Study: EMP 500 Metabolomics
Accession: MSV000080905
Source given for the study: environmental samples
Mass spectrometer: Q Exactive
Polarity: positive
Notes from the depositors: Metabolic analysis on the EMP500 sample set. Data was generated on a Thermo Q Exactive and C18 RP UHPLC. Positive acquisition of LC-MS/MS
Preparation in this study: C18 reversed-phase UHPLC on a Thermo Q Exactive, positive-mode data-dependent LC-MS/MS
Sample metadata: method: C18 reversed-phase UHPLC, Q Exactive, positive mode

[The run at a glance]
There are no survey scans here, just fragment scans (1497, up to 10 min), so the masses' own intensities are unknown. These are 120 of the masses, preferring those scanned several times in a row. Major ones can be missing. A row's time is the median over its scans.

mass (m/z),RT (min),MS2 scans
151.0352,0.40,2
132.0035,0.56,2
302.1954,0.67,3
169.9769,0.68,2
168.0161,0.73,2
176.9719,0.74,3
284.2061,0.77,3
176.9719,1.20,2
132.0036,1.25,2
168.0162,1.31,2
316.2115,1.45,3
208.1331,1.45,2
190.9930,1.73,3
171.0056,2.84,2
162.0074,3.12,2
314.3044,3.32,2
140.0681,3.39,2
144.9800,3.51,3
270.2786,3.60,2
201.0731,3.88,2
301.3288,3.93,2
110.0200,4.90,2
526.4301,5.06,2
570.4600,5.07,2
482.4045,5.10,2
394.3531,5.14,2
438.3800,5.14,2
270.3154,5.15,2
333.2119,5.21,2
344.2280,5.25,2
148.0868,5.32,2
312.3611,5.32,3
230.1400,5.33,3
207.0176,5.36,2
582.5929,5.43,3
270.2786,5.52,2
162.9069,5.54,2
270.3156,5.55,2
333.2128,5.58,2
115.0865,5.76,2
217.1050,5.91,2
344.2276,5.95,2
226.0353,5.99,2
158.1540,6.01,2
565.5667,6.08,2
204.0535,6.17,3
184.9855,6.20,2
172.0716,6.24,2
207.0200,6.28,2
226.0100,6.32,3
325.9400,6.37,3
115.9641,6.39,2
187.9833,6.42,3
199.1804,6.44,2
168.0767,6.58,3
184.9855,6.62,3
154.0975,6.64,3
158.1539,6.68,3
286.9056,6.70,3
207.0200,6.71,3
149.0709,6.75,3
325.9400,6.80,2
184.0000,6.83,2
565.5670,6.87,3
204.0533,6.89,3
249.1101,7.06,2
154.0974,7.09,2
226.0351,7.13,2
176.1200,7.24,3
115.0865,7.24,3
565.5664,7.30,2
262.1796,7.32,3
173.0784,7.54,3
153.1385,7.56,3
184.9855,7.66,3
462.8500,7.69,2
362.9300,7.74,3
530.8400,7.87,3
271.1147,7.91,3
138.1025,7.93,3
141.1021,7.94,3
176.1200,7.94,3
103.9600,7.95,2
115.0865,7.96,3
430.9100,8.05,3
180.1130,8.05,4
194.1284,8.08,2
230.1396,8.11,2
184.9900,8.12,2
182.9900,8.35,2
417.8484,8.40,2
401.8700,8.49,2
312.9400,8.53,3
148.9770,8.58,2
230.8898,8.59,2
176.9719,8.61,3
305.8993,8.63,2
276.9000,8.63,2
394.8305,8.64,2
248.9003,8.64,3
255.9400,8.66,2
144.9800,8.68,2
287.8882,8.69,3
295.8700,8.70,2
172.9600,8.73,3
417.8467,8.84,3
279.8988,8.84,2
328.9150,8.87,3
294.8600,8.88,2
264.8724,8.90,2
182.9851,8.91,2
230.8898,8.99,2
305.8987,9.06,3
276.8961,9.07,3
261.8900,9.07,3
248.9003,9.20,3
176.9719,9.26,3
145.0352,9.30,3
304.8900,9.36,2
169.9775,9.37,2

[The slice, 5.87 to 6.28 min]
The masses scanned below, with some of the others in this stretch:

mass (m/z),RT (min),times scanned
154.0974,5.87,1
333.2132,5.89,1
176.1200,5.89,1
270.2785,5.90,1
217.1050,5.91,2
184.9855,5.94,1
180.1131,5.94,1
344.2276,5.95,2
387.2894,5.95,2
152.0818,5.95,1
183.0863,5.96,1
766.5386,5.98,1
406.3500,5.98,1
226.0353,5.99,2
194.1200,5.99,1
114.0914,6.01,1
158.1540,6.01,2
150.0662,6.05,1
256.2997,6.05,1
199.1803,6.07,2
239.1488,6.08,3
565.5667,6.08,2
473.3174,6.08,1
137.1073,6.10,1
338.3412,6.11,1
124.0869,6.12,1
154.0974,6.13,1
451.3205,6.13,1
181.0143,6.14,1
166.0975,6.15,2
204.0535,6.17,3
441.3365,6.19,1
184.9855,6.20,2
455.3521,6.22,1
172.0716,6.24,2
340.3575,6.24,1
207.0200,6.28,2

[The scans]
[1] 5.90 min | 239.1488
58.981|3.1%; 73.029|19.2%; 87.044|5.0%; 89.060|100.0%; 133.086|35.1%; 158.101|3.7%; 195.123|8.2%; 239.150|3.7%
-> [M+H]+ of C10H22O6, probably pentaethylene glycol, OCCOCCOCCOCCOCCO. Likely class: Organooxygen compounds.
Peak formulas, by exact mass:
  239.150 = C10H23O6+ (precursor)
  195.123 = C8H19O5+ (C2H4O lost)
  133.086 = C6H13O3+ (*CCOCCOCCO)
  89.060 = C4H9O2+ (*CCOCCO)
  87.044 = C4H7O2+
  73.029 = C3H5O2+
Candidates for C10H22O6 [M+H]+, with the chance of each:
  0.87 pentaethylene glycol, OCCOCCOCCOCCOCCO
  0.13 not listed

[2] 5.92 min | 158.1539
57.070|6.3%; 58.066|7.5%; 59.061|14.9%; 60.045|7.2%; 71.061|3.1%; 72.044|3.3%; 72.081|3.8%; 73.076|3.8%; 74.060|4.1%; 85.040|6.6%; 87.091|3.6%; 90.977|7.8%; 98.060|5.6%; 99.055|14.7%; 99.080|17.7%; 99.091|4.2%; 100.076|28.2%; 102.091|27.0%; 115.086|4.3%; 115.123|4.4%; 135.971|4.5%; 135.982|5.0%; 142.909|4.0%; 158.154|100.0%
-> Ion formula C9H20NO+; adduct and structure open.
Peak formulas, by exact mass:
  158.154 = C9H20NO+ (precursor)
  102.091 = C5H12NO+ (C4H8 lost)
  100.076 = C5H10NO+ (C4H10 lost)
  99.080 = C6H11O+ (C3H9N lost)
  74.060 = C3H8NO+ (C6H12 lost)
  72.081 = C4H10N+ (C5H10O lost)
  72.044 = C3H6NO+ (C6H14 lost)
  60.045 = C2H6NO+ (C7H14 lost)
  58.066 = C3H8N+ (C6H12O lost)
  57.070 = C4H9+ (C5H11NO lost)

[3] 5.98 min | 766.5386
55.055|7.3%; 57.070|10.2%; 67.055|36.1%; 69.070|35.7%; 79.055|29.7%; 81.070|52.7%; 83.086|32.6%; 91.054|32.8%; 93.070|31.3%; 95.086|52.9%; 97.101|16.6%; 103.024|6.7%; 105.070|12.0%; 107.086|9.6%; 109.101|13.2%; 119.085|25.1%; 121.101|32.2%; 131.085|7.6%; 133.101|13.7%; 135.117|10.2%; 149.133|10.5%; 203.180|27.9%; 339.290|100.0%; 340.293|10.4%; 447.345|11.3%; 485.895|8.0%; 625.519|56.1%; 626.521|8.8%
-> phosphatidylethanolamine; PE 38:5; C43H76NO8P; [M+H]+.
Peak formulas, by exact mass:
  625.519 = C41H69O4+ (C2H8NO4P lost)
  339.290 = C21H39O3+
  203.180 = C15H23+
  149.133 = C11H17+
  135.117 = C10H15+
  133.101 = C10H13+
  131.085 = C10H11+
  121.101 = C9H13+
  119.085 = C9H11+
  109.101 = C8H13+
  107.086 = C8H11+
  105.070 = C8H9+
  97.101 = C7H13+
  95.086 = C7H11+
  93.070 = C7H9+
  91.054 = C7H7+
  83.086 = C6H11+
  81.070 = C6H9+
  79.055 = C6H7+
  69.070 = C5H9+
  67.055 = C5H7+
  57.070 = C4H9+
  55.055 = C4H7+

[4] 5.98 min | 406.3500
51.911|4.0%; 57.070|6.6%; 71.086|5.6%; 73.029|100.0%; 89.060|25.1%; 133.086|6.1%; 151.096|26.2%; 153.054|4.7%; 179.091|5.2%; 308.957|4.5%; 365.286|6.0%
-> Small ions: 133.086 C6H13O3+, 89.060 C4H9O2+, 73.029 C3H5O2+, 71.086 C5H11+, 57.070 C4H9+. Often a marker: 89.060 (polyethylene glycol unit); isomers are possible. No formula scored well. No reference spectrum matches.

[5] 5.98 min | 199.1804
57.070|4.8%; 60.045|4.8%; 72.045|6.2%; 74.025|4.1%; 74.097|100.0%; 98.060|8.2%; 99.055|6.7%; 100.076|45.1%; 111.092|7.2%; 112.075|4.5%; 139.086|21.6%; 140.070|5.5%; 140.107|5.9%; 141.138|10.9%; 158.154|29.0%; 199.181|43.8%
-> Ion C11H23N2O+, likely [M+H]+ of C11H22N2O; structure open.
Peak formulas, by exact mass:
  199.181 = C11H23N2O+ (precursor)
  158.154 = C9H20NO+ (C2H3N lost)
  141.138 = C8H17N2+ (C3H6O lost)
  140.107 = C8H14NO+ (C3H9N lost)
  112.075 = C6H10NO+ (C5H13N lost)
  111.092 = C6H11N2+ (C5H12O lost)
  100.076 = C5H10NO+ (C6H13N lost)
  99.055 = C4H7N2O+ (C7H16 lost)
  98.060 = C5H8NO+ (C6H15N lost)
  74.097 = C4H12N+ (C7H11NO lost)
  72.045 = C3H6NO+ (C8H17N lost)
  60.045 = C2H6NO+ (C9H17N lost)
  57.070 = C4H9+ (C7H14N2O lost)
Candidates for C11H22N2O [M+H]+, with the chance of each:
  0.36 3-cyclohexyl-1,1-diethylurea, CCN(CC)C(=O)NC1CCCCC1
  0.64 not listed

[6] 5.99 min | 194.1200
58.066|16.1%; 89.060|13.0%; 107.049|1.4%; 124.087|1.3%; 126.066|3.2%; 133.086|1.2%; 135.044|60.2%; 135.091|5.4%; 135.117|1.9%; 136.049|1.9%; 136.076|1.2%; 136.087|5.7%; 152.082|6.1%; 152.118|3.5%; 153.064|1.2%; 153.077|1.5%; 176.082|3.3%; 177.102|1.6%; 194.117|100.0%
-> Ion C11H16NO2+, likely [M+H]+ of C11H15NO2; structure open.
Peak formulas, by exact mass:
  194.117 = C11H16NO2+ (precursor)
  135.044 = C8H7O2+ (C3H9N lost)
  58.066 = C3H8N+ (C8H8O2 lost)

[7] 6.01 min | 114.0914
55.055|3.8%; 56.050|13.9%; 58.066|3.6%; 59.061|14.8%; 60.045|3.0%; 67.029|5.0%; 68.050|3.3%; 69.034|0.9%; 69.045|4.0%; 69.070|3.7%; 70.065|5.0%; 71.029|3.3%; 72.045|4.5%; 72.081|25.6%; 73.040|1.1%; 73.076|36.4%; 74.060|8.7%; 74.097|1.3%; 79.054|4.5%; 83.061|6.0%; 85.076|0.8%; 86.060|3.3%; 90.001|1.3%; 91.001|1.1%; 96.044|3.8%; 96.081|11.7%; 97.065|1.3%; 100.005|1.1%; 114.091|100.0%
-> Ion C6H12NO+, likely [M+H]+ of C6H11NO; structure open.
Peak formulas, by exact mass:
  114.091 = C6H12NO+ (precursor)
  96.081 = C6H10N+ (H2O lost)
  86.060 = C4H8NO+ (C2H4 lost)
  79.054 = C6H7+ (H2O + NH3 lost)
  74.060 = C3H8NO+ (C3H4 lost)
  72.081 = C4H10N+ (C2H2O lost)
  72.045 = C3H6NO+ (C3H6 lost)
  70.065 = C4H8N+ (C2H4O lost)
  69.070 = C5H9+ (CH3NO lost)
  68.050 = C4H6N+ (C2H6O lost)
  60.045 = C2H6NO+ (C4H6 lost)
  58.066 = C3H8N+ (C3H4O lost)
  56.050 = C3H6N+ (C3H6O lost)
  55.055 = C4H7+ (C2H5NO lost)
Candidates for C6H11NO [M+H]+, with the chance of each:
  0.22 Caprolactam, OC1=NCCCCC1
  0.07 3-iminohexan-2-one, CCCC(=N)C(C)=O
  0.04 4-iminohexan-2-one, CCC(=N)CC(C)=O
  0.67 not listed

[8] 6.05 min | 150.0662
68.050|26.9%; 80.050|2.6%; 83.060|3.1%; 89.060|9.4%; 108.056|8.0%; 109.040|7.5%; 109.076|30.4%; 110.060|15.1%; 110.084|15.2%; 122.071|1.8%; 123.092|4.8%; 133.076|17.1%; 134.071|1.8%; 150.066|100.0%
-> Best ion formula, uncertain: C7H8N3O+.

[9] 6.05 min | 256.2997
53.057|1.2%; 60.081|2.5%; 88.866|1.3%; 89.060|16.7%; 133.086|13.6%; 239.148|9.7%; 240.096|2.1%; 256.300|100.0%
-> Best ion formula, uncertain: C17H38N+. This spectrum alone may not be enough to confirm it.

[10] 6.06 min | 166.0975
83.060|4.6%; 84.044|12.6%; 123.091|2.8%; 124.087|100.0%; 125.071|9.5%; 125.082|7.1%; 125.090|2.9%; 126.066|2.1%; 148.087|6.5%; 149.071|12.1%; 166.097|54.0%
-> Ion formula C8H12N3O+; adduct and structure open.
Peak formulas, by exact mass:
  166.097 = C8H12N3O+ (precursor)
  149.071 = C8H9N2O+ (NH3 lost)
  148.087 = C8H10N3+ (H2O lost)
  125.071 = C6H9N2O+ (C2H3N lost)
  124.087 = C6H10N3+ (C2H2O lost)
  84.044 = C4H6NO+ (C4H6N2 lost)
  83.060 = C4H7N2+ (C4H5NO lost)

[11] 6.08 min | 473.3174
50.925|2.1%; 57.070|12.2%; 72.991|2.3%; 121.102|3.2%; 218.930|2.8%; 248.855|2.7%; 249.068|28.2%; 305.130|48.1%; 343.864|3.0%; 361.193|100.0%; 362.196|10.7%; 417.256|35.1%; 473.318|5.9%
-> Ion C29H46O3P+, likely [M+H]+ of C29H45O3P; structure open. Likely class: Benzene and substituted derivatives.
Peak formulas, by exact mass:
  473.318 = C29H46O3P+ (precursor)
  417.256 = C25H38O3P+ (C4H8 lost)
  361.193 = C21H30O3P+ (C8H16 lost)
  305.130 = C17H22O3P+ (C12H24 lost)
  249.068 = C13H14O3P+
  57.070 = C4H9+
Candidates for C29H45O3P [M+H]+, with the chance of each:
  0.25 CC(C)(C)c1ccc(OP(C)(=O)Oc2ccc(C(C)(C)C)cc2C(C)(C)C)c(C(C)(C)C)c1
  0.14 bis(2,4-ditert-butylphenyl) methyl phosphite, COP(Oc1ccc(C(C)(C)C)cc1C(C)(C)C)Oc1ccc(C(C)(C)C)cc1C(C)(C)C
  0.11 Cc1cc(C(C)(C)C)c(OP(O)Oc2ccc(C(C)(C)C)cc2C(C)(C)C)c(C(C)(C)C)c1
  0.50 not listed

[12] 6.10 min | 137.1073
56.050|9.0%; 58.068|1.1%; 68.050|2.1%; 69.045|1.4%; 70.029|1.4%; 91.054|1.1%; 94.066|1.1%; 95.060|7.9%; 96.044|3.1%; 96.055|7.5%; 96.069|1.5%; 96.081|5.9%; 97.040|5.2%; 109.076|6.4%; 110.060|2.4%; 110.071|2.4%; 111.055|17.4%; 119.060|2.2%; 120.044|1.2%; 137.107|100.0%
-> Ion formula C8H13N2+; adduct and structure open.

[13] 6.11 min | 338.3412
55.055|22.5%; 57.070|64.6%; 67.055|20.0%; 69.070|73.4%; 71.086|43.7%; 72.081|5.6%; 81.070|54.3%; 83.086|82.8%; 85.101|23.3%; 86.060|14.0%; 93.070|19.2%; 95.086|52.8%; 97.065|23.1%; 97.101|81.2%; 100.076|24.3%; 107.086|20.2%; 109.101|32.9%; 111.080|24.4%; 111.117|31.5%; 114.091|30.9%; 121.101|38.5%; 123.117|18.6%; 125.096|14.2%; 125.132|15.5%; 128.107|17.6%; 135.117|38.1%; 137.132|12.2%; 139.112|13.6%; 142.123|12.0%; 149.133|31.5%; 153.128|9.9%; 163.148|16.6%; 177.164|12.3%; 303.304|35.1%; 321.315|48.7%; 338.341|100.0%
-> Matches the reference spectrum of FA 22:1 amide: C22H43NO, ion [M+H]+. Class: fatty acid amide.
Peak formulas, by exact mass:
  338.341 = C22H44NO+ (precursor)
  321.315 = C22H41O+ (NH3 lost)
  303.304 = C22H39+ (H2O + NH3 lost)
  177.164 = C13H21+
  163.148 = C12H19+
  149.133 = C11H17+
  142.123 = C8H16NO+ (C14H28 lost)
  139.112 = C9H15O+ (C13H29N lost)
  137.132 = C10H17+
  135.117 = C10H15+
  128.107 = C7H14NO+
  125.132 = C9H17+
  125.096 = C8H13O+
  123.117 = C9H15+
  121.101 = C9H13+
  114.091 = C6H12NO+
  111.117 = C8H15+
  111.080 = C7H11O+
  109.101 = C8H13+
  107.086 = C8H11+
  100.076 = C5H10NO+
  97.101 = C7H13+
  97.065 = C6H9O+
  95.086 = C7H11+
  93.070 = C7H9+
  86.060 = C4H8NO+
  85.101 = C6H13+
  83.086 = C6H11+
  81.070 = C6H9+
  71.086 = C5H11+
  69.070 = C5H9+
  67.055 = C5H7+
  57.070 = C4H9+
  55.055 = C4H7+

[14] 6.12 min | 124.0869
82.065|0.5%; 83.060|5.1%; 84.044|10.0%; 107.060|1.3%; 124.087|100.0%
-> Ion formula C6H10N3+; adduct and structure open.

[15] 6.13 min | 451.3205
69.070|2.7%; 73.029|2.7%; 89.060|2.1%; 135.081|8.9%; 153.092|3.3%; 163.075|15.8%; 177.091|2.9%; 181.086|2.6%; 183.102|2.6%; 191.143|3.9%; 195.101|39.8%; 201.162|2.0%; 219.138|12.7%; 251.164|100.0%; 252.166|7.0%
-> Ion C30H43O3+, likely [M+H]+ of C30H42O3; structure open.
Peak formulas, by exact mass:
  251.164 = C15H23O3+
  219.138 = C14H19O2+
  195.101 = C11H15O3+
  163.075 = C10H11O2+
  135.081 = C9H11O+
Candidates for C30H42O3 [M+H]+, with the chance of each:
  0.46 Cc1ccc2c(c1)C(C(C)C)CCC21CC(CC(C)C)C2=C(O1)C(C)(C)C(=O)C(C)(C)C2=O
  0.54 not listed

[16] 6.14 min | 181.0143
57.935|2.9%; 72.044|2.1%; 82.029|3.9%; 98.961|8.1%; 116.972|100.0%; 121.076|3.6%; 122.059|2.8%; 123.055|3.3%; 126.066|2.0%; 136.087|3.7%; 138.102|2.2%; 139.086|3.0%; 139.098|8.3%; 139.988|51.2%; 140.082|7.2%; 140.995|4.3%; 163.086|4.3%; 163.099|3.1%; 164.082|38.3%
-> Likely inorganic or metal-containing ion. This scan alone may not settle the call.

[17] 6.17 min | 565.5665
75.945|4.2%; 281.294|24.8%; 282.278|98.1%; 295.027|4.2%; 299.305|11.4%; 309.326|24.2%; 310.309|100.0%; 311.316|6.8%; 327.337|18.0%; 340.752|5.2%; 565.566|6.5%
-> Ion formula C36H73N2O2+; adduct and structure open. Likely class: Fatty Acyls.
Peak formulas, by exact mass:
  565.566 = C36H73N2O2+ (precursor)
  327.337 = C20H43N2O+
  309.326 = C20H41N2+
  299.305 = C18H39N2O+
  282.278 = C18H36NO+
  281.294 = C18H37N2+

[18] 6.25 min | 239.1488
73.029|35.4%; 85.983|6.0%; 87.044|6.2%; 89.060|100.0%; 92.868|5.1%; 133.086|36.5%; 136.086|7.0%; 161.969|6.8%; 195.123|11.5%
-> [M+H]+ of C10H22O6, probably pentaethylene glycol, OCCOCCOCCOCCOCCO. Likely class: Organooxygen compounds.
Peak formulas, by exact mass:
  195.123 = C8H19O5+ (C2H4O lost)
  133.086 = C6H13O3+ (*CCOCCOCCO)
  89.060 = C4H9O2+ (*CCOCCO)
  87.044 = C4H7O2+
  73.029 = C3H5O2+
Candidates for C10H22O6 [M+H]+, with the chance of each:
  0.87 pentaethylene glycol, OCCOCCOCCOCCOCCO
  0.13 not listed

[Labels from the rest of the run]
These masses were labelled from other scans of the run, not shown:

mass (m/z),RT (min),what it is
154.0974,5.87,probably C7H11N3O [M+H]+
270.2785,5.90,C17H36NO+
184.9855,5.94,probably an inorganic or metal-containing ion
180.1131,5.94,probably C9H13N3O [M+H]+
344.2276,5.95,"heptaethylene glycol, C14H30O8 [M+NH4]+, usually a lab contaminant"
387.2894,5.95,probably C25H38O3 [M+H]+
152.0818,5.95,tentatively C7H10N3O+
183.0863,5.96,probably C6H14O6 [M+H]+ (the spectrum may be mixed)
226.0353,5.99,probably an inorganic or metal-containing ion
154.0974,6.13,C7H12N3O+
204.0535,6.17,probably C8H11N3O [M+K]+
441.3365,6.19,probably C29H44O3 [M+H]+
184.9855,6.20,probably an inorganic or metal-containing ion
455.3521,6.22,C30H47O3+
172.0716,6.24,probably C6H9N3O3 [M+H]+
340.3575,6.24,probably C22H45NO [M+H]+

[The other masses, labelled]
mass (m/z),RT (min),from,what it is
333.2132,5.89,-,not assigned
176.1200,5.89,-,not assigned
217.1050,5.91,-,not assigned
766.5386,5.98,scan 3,"PE 38:5, C43H76NO8P [M+H]+"
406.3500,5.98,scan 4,not assigned
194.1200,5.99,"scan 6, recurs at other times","probably C11H15NO2 [M+H]+ (perhaps background, or a peak's tail)"
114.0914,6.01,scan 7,probably C6H11NO [M+H]+
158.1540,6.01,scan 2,C9H20NO+
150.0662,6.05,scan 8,tentatively C7H8N3O+
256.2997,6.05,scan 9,tentatively C17H38N+
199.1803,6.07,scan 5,probably C11H22N2O [M+H]+
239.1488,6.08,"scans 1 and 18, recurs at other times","likely pentaethylene glycol, C10H22O6 [M+H]+, usually a lab contaminant (perhaps background, or a peak's tail)"
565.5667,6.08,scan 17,C36H73N2O2+
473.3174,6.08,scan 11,probably C29H45O3P [M+H]+
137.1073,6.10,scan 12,probably C8H13N2+
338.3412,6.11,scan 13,"putatively FA 22:1 amide, C22H43NO [M+H]+, usually a lab contaminant"
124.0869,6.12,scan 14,probably C6H10N3+
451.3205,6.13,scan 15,probably C30H42O3 [M+H]+
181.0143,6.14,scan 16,probably an inorganic or metal-containing ion
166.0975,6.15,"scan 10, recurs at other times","C8H12N3O+ (perhaps background, or a peak's tail)"
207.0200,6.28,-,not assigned